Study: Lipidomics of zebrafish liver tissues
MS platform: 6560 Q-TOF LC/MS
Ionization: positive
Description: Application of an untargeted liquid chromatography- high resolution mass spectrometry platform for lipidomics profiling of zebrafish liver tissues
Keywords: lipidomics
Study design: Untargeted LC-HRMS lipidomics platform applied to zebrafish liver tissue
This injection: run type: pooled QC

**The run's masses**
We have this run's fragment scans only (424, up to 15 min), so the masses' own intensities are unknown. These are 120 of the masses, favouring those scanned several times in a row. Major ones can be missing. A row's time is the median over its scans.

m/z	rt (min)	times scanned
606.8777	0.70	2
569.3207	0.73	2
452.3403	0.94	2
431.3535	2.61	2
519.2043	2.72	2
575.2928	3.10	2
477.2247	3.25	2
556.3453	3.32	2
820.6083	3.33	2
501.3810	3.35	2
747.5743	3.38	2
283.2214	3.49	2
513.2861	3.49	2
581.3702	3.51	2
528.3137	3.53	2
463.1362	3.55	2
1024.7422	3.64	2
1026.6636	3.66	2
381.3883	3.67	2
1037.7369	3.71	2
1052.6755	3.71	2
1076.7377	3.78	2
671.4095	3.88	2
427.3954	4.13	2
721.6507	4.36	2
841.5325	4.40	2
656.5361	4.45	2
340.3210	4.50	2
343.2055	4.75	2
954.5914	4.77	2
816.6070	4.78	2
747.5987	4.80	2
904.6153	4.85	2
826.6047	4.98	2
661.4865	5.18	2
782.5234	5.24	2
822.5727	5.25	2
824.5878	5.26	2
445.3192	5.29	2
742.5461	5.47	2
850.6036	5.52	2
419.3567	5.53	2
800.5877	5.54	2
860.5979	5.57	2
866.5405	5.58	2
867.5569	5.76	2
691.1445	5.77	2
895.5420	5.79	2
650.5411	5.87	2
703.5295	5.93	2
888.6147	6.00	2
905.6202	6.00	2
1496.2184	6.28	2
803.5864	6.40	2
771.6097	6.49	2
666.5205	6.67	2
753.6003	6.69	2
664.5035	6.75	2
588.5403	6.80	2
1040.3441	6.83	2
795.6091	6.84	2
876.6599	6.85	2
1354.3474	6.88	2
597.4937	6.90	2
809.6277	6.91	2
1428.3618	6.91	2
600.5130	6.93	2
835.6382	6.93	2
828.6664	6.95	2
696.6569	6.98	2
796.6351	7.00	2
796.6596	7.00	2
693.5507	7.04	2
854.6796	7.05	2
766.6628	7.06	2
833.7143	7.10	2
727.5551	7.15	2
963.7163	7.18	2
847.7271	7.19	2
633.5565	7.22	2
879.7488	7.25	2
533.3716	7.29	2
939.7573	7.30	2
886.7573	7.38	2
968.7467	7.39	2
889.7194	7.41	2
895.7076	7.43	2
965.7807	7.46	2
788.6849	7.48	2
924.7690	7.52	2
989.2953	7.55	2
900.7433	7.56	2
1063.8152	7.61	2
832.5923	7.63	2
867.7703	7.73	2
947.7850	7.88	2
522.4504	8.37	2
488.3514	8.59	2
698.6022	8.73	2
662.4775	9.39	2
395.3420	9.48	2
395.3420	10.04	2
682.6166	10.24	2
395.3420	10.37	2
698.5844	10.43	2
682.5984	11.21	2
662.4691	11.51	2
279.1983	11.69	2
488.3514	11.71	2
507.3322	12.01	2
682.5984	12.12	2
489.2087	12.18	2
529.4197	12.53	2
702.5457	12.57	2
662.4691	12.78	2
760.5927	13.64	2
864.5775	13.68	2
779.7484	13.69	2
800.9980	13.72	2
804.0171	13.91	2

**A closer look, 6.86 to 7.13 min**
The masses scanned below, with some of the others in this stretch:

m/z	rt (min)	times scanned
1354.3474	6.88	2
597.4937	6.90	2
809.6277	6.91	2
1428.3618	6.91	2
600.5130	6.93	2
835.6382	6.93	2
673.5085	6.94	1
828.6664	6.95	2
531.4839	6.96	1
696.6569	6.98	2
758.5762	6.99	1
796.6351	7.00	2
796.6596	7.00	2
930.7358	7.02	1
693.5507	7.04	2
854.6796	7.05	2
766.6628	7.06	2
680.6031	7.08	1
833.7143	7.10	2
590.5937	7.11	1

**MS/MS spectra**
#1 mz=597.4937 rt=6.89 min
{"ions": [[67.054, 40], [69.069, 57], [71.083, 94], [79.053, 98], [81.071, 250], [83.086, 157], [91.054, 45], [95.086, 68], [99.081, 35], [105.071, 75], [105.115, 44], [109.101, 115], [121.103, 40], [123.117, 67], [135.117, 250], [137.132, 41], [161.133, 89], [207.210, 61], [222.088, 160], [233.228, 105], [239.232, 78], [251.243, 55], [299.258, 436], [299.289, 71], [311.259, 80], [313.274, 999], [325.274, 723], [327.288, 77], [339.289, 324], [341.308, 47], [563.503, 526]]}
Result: Neutral losses: H2S to 563.503. Low-mass fragments fit 161.133 C12H17+, 135.117 C10H15+, 123.117 C9H15+, 109.101 C8H13+, 95.086 C7H11+, 83.086 C6H11+, 69.069 C5H9+. Formula: undetermined. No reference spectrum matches.

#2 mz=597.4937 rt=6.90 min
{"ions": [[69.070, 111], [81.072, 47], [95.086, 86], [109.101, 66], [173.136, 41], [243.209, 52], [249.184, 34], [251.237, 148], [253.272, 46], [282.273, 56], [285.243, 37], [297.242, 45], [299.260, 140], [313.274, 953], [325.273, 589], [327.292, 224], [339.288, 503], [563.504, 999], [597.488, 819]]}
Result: Low-mass fragments fit 109.101 C8H13+, 95.086 C7H11+, 69.070 C5H9+. Formula: undetermined. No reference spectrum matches.

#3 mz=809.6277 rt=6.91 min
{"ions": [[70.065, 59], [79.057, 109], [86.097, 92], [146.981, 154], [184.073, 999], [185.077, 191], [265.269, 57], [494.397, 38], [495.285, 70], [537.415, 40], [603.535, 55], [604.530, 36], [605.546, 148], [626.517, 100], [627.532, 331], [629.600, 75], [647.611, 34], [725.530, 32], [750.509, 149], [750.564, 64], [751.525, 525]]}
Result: Best ion formula, uncertain: C46H86N2O7P+. A better scan would help confirm this.

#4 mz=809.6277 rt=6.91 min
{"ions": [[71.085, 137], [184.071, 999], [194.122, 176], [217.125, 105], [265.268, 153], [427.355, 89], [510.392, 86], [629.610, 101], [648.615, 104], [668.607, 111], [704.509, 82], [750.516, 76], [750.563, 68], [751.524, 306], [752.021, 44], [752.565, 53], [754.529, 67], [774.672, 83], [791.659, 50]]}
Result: Best ion formula, uncertain: C46H86N2O7P+. A better scan would help confirm this.

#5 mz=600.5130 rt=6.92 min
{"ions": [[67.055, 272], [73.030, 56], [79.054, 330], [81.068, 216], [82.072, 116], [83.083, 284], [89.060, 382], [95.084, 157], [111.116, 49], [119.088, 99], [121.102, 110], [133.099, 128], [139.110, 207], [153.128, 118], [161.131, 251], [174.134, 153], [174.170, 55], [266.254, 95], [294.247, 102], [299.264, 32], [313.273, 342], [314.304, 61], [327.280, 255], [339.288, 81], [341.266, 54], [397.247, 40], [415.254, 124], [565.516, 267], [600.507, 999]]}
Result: Low-mass fragments fit 174.134 C6H16N5O+, 111.116 C8H15+, 89.060 C4H9O2+, 79.054 C6H7+, 67.055 C5H7+. Commonly read as 89.060 (polyethylene glycol unit), though other structures fit. Formula: undetermined. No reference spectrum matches.

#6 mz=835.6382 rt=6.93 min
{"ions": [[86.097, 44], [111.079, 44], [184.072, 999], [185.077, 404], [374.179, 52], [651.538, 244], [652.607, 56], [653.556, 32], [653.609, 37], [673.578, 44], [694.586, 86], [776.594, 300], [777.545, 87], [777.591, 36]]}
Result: Likely formula C48H84NO7P ([M+NH4]+, ion C48H88N2O7P+). Estimated probability 0.80.
Peaks:
- 86.097 C5H12N+
- 111.079 C7H11O+
- 184.072 C5H15NO4P+
- 694.586 C42H81NO4P+
- 776.594 C46H83NO6P+ loss of C2H5NO

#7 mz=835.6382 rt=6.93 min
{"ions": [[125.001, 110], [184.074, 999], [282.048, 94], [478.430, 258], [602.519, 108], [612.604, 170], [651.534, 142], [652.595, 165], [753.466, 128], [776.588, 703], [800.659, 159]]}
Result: Probably PC O-40:7, C48H84NO7P, as [M+NH4]+. Estimated probability 0.74.
Peaks:
- 125.001 C2H6O4P+
- 184.074 C5H15NO4P+

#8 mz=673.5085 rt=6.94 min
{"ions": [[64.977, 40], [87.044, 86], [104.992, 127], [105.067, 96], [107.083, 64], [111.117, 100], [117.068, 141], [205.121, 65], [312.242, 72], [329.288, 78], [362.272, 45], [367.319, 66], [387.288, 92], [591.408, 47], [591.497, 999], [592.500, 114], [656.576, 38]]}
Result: Low-mass fragments fit 111.117 C8H15+, 87.044 C4H7O2+. Formula: undetermined. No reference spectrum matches.

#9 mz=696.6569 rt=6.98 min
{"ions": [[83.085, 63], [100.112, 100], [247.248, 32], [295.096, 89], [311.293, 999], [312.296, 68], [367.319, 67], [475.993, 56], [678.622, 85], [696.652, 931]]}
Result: Best ion formula, uncertain: C43H86NO5+. Estimated probability 0.59.
Ranked candidates for C43H86NO5 [M]+:
- 2-hydroxyethyl-methyl-bis(2-octadecanoyloxyethyl)azanium, CCCCCCCCCCCCCCCCCC(=O)OCC[N+](C)(CCO)CCOC(=O)CCCCCCCCCCCCCCCCC, p=0.39
- other, p=0.61
Peaks:
- 83.085 C6H11+
- 100.112 C6H14N+
- 311.293 C20H39O2+
- 367.319 C23H43O3+
- 696.652 C43H86NO5+ (precursor)

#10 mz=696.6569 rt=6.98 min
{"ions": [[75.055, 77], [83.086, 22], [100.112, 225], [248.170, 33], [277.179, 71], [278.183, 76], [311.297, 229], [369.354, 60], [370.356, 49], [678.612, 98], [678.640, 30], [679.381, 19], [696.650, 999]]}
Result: Best ion formula, uncertain: C43H86NO5+. A better scan would help confirm this.

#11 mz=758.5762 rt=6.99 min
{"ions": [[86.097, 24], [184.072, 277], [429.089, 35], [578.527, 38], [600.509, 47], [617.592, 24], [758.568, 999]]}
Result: PC 34:2, C42H80NO8P, [M+H]+; phosphatidylcholine by its class-specific fragments.
Peaks:
- 184.072 C5H15NO4P+
- 600.509 C35H71NO4P+
- 758.568 C42H81NO8P+ (precursor)

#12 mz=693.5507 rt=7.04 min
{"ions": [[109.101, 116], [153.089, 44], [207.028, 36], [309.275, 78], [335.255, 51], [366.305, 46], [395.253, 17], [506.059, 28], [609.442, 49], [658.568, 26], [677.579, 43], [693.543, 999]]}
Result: Best ion formula, uncertain: C43H74NaO5+.
Peaks:
- 109.101 C8H13+
- 153.089 C7H14NaO2+
- 309.275 C18H38NaO2+
- 335.255 C19H36NaO3+
- 395.253 C24H36NaO3+
- 693.543 C43H74NaO5+ (precursor)

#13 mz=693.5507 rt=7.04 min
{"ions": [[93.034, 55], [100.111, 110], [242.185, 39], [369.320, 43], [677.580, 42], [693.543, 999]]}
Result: Best ion formula, uncertain: C43H74NaO5+. Another ion of the same compound would help confirm this.

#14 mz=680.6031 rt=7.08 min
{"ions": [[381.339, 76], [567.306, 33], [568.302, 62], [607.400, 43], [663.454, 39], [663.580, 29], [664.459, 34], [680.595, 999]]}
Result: Best ion formula, uncertain: C43H79NNaO3+. Another ion of the same compound would help confirm this.

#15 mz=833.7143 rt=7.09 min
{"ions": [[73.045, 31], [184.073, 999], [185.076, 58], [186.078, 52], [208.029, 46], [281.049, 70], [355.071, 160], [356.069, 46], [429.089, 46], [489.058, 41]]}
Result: A weak lead: PC O-39:1, C47H94NO7P, [M+NH4]+. Estimated probability 0.57.
Peaks:
- 184.073 C5H15NO4P+

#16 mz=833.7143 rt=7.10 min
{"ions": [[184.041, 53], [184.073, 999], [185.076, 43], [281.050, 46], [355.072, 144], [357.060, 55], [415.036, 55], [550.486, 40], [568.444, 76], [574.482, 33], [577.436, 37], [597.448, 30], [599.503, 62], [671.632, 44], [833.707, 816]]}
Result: A weak lead: PC O-39:1, C47H94NO7P, [M+NH4]+. Estimated probability 0.57.
Peaks:
- 184.073 C5H15NO4P+
- 833.707 C47H98N2O7P+ (precursor)

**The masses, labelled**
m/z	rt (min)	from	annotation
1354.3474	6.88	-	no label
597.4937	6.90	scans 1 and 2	no label
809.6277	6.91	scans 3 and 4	tentatively C46H86N2O7P+
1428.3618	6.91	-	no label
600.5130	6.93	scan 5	no label
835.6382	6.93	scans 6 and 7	likely PC O-40:7, C48H84NO7P [M+NH4]+
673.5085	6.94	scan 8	no label
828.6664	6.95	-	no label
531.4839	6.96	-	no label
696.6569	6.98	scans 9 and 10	tentatively C43H86NO5+
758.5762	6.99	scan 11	PC 34:2, C42H80NO8P [M+H]+
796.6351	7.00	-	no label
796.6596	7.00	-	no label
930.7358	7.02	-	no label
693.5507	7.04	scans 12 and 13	tentatively C43H74NaO5+
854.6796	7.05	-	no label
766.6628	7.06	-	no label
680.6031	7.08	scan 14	tentatively C43H79NNaO3+
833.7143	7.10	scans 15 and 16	tentatively PC O-39:1, C47H94NO7P [M+NH4]+
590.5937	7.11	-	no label